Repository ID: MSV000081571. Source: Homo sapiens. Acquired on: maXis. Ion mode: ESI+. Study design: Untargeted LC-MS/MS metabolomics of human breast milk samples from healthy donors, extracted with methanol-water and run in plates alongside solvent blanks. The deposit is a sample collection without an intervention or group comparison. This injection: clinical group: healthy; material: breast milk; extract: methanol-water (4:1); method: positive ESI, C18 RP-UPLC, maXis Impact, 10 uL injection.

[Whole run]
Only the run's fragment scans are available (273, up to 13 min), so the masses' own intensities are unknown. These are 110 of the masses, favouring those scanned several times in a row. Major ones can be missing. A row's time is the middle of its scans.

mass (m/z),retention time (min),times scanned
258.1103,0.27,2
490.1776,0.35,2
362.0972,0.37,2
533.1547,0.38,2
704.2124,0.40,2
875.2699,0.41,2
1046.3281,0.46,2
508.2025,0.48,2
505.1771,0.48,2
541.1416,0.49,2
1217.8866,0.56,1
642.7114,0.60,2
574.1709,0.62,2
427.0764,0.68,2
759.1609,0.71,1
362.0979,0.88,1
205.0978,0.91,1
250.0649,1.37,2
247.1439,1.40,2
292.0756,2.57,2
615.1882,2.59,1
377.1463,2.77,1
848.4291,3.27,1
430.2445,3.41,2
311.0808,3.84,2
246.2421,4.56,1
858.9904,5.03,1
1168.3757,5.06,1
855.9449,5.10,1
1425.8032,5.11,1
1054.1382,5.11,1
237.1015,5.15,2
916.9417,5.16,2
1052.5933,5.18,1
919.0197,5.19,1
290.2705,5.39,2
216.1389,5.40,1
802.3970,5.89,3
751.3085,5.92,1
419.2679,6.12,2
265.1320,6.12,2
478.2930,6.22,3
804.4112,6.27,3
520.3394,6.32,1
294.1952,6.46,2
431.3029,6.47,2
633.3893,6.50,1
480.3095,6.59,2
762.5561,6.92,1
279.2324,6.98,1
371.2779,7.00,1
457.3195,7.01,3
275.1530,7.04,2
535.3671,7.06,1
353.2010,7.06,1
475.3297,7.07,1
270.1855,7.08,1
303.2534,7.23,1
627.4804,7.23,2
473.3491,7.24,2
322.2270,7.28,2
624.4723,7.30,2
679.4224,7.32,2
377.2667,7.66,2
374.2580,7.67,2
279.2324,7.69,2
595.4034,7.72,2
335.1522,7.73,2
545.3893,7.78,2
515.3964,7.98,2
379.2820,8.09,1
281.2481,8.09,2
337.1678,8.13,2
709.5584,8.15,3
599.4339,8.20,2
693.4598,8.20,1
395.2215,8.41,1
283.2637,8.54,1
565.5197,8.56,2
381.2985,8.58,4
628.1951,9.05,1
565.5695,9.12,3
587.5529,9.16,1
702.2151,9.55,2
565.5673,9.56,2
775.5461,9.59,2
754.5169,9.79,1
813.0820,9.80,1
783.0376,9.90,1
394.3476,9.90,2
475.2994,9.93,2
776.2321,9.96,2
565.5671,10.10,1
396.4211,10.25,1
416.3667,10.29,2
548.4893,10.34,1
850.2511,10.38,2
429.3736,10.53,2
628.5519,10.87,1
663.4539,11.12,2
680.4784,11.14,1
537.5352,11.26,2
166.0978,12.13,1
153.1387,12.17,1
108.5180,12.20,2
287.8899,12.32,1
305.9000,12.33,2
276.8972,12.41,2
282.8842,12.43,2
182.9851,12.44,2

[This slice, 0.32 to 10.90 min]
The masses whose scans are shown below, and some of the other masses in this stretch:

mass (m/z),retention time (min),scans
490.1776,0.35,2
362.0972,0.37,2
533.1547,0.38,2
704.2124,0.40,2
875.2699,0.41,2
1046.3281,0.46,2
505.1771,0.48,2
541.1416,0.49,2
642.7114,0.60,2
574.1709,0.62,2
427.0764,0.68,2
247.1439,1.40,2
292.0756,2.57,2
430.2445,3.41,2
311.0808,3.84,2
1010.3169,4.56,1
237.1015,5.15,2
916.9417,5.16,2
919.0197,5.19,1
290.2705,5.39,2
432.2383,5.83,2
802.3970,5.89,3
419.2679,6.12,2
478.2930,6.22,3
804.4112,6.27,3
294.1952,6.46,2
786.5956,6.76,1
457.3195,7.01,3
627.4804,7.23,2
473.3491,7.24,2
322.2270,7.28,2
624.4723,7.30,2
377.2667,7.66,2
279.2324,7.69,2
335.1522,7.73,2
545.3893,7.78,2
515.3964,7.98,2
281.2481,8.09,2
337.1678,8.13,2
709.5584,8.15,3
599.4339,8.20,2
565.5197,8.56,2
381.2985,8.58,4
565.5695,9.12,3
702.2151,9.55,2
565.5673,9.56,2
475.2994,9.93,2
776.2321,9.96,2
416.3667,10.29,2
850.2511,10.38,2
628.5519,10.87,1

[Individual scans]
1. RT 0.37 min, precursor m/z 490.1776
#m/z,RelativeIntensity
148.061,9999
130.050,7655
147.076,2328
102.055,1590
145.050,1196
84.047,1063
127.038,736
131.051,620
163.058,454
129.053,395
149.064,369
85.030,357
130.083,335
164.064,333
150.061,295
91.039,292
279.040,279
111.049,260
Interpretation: Likely magnesium adduct ion: MgC17H30N4O11+. Estimated probability 0.56.

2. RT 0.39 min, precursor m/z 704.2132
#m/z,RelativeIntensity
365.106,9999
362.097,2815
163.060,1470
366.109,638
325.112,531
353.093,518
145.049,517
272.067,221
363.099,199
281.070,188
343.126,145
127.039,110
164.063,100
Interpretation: Formula candidates: C24H44NNaO19P+ 0.25.

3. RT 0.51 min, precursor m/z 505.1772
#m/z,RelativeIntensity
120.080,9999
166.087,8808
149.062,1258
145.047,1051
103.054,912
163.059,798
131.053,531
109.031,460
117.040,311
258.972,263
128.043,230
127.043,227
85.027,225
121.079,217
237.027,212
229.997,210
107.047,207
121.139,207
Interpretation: Fragments with one fitting formula: 120.080 C8H10N+, 103.054 C8H7+. Often a marker: 120.080 (phenylalanine immonium); isomers are possible.

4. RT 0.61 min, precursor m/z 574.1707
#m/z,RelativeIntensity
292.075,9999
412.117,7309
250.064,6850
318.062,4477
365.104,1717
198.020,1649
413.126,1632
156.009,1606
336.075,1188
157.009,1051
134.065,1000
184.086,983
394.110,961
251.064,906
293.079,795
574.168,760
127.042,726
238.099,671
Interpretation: Neutral losses: C6H10O5 to 412.117, C12H20O10 to 250.064.

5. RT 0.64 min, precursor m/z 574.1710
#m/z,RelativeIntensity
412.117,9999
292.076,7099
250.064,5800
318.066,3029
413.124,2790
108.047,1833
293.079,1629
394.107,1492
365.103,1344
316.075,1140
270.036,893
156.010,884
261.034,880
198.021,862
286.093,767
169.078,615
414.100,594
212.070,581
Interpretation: Formula candidates: C26H33NNaO10S+ 0.08. Neutral losses: C6H12O6 to 394.107, C12H20O10 to 250.064.

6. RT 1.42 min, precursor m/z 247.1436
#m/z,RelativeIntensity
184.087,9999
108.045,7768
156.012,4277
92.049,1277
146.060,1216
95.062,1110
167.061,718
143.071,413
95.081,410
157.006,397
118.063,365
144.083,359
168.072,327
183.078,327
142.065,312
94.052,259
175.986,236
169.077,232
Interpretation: Best ion formula, uncertain: C14H19N2O2+.

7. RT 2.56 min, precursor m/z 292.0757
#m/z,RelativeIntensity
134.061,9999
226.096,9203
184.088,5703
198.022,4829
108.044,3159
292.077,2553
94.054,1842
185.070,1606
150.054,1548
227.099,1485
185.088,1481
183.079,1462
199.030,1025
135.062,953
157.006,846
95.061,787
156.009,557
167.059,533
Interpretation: [M+H]+ of C13H13N3O3S, probably CC(=O)Nc1ccc(S(=O)(=O)Nc2ccccn2)cc1. Estimated probability 0.80.
Structure candidates for C13H13N3O3S [M+H]+, most likely first:
- CC(=O)Nc1ccc(S(=O)(=O)Nc2ccccn2)cc1, p=0.80
- other, p=0.20
Peak assignments:
- 94.054 C5H6N2+•
- 95.061 C5H7N2+
- 108.044 C6H6NO+
- 134.061 C8H8NO+
- 183.079 C11H9N3+•
- 184.088 C11H10N3+
- 198.022 C8H8NO3S+ loss of C5H6N2
- 199.030 C8H9NO3S+•
- 292.077 C13H14N3O3S+ (precursor)

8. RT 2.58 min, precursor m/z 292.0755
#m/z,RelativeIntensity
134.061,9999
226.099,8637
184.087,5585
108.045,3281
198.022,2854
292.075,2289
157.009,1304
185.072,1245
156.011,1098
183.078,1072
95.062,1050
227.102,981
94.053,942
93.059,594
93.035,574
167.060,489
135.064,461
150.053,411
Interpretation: [M+H]+ of C13H13N3O3S, probably CC(=O)Nc1ccc(S(=O)(=O)Nc2ccccn2)cc1. Estimated probability 0.80. Likely class: Benzene and substituted derivatives.
Structure candidates for C13H13N3O3S [M+H]+, most likely first:
- CC(=O)Nc1ccc(S(=O)(=O)Nc2ccccn2)cc1, p=0.80
- other, p=0.20
Peak assignments:
- 108.045 C6H6NO+
- 134.061 C8H8NO+
- 156.011 C6H6NO2S+
- 183.078 C8H11N2O3+
- 184.087 C11H10N3+
- 185.072 C11H9N2O+
- 198.022 C8H8NO3S+ loss of C5H6N2
- 226.099 C13H12N3O+ loss of H2O2S
- 292.075 C13H14N3O3S+ (precursor)

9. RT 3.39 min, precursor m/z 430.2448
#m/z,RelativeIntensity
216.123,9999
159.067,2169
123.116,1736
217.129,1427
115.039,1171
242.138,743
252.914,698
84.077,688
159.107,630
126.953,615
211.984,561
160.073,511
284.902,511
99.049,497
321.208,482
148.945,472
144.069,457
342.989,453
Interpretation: Best ion formula, uncertain: C21H36NO8+. A better scan would help confirm this. Estimated probability 0.67.
Peak assignments:
- 115.039 C5H7O3+
- 123.116 C9H15+
- 216.123 C10H18NO4+
- 242.138 C12H20NO4+
- 321.208 C19H29O4+

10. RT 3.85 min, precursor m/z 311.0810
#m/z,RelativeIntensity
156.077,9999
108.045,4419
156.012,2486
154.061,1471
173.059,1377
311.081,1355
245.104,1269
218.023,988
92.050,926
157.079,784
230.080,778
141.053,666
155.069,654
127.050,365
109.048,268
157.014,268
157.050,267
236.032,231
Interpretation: [M+H]+ of C12H14N4O4S, probably Sulfadimethoxine, COc1cc(NS(=O)(=O)c2ccc(N)cc2)nc(OC)n1. Estimated probability 0.78. Likely class: Benzene and substituted derivatives.
Structure candidates for C12H14N4O4S [M+H]+, most likely first:
- Sulfadimethoxine, COc1cc(NS(=O)(=O)c2ccc(N)cc2)nc(OC)n1, p=0.78
- sulphamoprine, COc1cc(OC)nc(NS(=O)(=O)c2ccc(N)cc2)n1, p=0.09
- Sulfadoxine, COc1ncnc(NS(=O)(=O)c2ccc(N)cc2)c1OC, p=0.05
- other, p=0.08
Peak assignments:
- 92.050 C6H6N+
- 108.045 C6H6NO+
- 154.061 C6H8N3O2+
- 156.012 C6H6NO2S+
- 156.077 C6H10N3O2+
- 173.059 C9H7N3O+•
- 218.023 C6H8N3O4S+ loss of C6H7N
- 245.104 C12H13N4O2+ loss of H2O2S
- 311.081 C12H15N4O4S+ (precursor)

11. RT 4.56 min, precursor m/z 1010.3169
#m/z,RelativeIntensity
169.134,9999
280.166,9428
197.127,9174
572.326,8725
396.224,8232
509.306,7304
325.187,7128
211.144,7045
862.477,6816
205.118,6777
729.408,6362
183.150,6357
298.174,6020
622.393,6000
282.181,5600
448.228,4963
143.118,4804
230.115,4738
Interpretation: Fragments with one fitting formula: 169.134 C9H17N2O+, 143.118 C7H15N2O+.

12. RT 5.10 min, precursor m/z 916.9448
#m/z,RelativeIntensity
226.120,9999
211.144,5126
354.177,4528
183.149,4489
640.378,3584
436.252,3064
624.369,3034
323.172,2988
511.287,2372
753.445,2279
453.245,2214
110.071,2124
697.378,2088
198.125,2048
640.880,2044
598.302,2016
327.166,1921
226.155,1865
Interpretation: Fragments with one fitting formula: 110.071 C5H8N3+. Often a marker: 110.071 (histidine immonium); isomers are possible.

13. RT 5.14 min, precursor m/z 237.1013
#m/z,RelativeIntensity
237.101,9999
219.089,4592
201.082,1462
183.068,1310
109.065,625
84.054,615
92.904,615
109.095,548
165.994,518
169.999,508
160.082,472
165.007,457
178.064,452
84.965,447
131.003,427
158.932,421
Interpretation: Best ion formula, uncertain: C15H13N2O+. A better scan would help confirm this.

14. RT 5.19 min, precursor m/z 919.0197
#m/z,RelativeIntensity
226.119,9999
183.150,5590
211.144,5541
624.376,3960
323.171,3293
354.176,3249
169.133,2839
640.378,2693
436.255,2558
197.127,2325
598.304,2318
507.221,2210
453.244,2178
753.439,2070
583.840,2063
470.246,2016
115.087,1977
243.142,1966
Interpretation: Fragments with one fitting formula: 115.087 C5H11N2O+.

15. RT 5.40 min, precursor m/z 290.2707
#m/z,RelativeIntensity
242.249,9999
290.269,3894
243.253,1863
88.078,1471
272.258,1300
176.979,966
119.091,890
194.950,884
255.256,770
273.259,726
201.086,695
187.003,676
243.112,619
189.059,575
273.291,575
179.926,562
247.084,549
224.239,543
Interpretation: The ion is C16H36NO3+. A better scan would help confirm this. Estimated probability 0.91.
Peak assignments:
- 242.249 C15H32NO+ loss of CH4O2
- 272.258 C16H34NO2+ loss of H2O
- 290.269 C16H36NO3+ (precursor)

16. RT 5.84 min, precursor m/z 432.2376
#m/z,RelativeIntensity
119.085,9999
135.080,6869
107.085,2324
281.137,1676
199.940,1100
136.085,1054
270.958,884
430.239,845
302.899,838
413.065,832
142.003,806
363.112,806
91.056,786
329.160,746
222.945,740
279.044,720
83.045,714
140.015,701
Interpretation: The ion is C24H34NO6+. A better scan would help confirm this. Estimated probability 0.94.
Peak assignments:
- 107.085 C8H11+
- 119.085 C9H11+

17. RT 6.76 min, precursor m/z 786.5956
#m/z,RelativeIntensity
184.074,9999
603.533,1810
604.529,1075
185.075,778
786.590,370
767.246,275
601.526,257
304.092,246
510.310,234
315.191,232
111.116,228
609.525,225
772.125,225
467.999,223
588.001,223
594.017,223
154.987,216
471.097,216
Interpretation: The ion is C44H85NO8P+. Estimated probability 0.91. Likely class: Glycerophospholipids. A better scan would help confirm this.
Peak assignments:
- 184.074 C5H15NO4P+
- 603.533 C39H71O4+
- 604.529 C38H70NO4+

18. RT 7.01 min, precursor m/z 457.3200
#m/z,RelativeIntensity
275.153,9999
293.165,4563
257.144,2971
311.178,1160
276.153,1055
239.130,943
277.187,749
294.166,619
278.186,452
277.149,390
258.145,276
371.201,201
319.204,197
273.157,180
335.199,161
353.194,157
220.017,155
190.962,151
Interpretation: Formula candidates: C23H45N4O3S+ 0.09.

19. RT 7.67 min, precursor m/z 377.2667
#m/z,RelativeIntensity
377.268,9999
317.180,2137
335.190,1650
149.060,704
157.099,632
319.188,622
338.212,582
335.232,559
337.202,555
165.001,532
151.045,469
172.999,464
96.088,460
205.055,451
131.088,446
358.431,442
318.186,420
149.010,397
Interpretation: The ion is C21H38NaO4+. This ion alone may not settle the call.

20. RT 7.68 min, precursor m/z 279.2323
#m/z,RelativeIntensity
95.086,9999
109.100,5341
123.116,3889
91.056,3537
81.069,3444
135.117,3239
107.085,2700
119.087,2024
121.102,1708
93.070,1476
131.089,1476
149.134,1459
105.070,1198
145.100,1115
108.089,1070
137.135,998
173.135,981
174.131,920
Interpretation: The ion is C18H31O2+. A better scan would help confirm this. Estimated probability 0.98.
Peak assignments:
- 93.070 C7H9+
- 95.086 C7H11+
- 105.070 C8H9+
- 107.085 C8H11+
- 121.102 C9H13+
- 123.116 C9H15+
- 135.117 C10H15+
- 149.134 C11H17+

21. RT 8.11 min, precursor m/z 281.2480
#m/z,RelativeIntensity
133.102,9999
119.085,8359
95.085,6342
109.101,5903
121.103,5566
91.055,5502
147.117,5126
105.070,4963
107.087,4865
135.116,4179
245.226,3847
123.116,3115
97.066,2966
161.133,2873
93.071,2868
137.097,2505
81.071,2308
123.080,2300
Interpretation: The ion is C18H33O2+. Estimated probability 1.00.
Peak assignments:
- 81.071 C6H9+
- 91.055 C7H7+
- 93.071 C7H9+
- 95.085 C7H11+
- 105.070 C8H9+
- 109.101 C8H13+
- 119.085 C9H11+
- 123.080 C8H11O+
- 123.116 C9H15+
- 133.102 C10H13+
- 147.117 C11H15+
- 245.226 C18H29+ loss of 2 H2O

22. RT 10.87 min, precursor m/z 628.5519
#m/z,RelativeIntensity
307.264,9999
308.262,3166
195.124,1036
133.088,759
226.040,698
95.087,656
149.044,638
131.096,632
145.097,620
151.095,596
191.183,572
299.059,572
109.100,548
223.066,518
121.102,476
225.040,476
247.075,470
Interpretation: Best ion formula, uncertain: C37H74NO6+. Estimated probability 0.76.
Peak assignments:
- 95.087 C7H11+
- 109.100 C8H13+
- 121.102 C9H13+
- 149.044 C5H9O5+
- 195.124 C8H19O5+
- 307.264 C20H35O2+

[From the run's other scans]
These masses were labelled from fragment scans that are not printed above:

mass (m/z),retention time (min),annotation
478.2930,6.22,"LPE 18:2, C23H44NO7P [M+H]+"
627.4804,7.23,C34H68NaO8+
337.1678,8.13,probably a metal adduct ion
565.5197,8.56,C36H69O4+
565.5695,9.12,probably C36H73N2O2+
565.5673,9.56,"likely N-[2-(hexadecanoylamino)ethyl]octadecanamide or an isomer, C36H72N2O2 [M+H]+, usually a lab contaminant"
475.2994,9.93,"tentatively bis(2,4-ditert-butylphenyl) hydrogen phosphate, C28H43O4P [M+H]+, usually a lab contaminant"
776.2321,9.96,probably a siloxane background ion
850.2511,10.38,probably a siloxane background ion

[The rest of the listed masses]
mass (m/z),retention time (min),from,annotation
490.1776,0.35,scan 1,probably a magnesium adduct ion
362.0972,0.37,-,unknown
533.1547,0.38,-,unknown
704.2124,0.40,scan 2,unknown
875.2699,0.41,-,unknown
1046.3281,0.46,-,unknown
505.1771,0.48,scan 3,unknown
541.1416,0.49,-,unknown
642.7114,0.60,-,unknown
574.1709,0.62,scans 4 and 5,unknown
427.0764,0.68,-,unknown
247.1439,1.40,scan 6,tentatively C14H19N2O2+
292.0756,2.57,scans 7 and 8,"likely CC(=O)Nc1ccc(S(=O)(=O)Nc2ccccn2)cc1, C13H13N3O3S [M+H]+"
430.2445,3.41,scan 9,tentatively C21H36NO8+
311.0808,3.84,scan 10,"likely Sulfadimethoxine, C12H14N4O4S [M+H]+, often an added standard"
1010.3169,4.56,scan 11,unknown
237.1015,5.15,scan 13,tentatively C15H13N2O+
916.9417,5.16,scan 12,unknown
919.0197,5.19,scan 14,unknown
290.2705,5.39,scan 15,probably C16H36NO3+
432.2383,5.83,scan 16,probably C24H34NO6+
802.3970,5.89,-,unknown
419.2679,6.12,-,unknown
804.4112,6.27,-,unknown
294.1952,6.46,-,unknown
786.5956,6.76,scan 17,probably C44H85NO8P+
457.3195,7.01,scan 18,unknown
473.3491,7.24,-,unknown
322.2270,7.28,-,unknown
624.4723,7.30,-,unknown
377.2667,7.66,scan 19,probably C21H38NaO4+
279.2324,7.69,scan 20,probably C18H31O2+
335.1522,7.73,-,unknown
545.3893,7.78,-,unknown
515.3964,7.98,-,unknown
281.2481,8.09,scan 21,C18H33O2+
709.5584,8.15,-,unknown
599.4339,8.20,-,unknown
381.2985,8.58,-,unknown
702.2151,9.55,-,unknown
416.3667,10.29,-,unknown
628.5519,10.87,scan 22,tentatively C37H74NO6+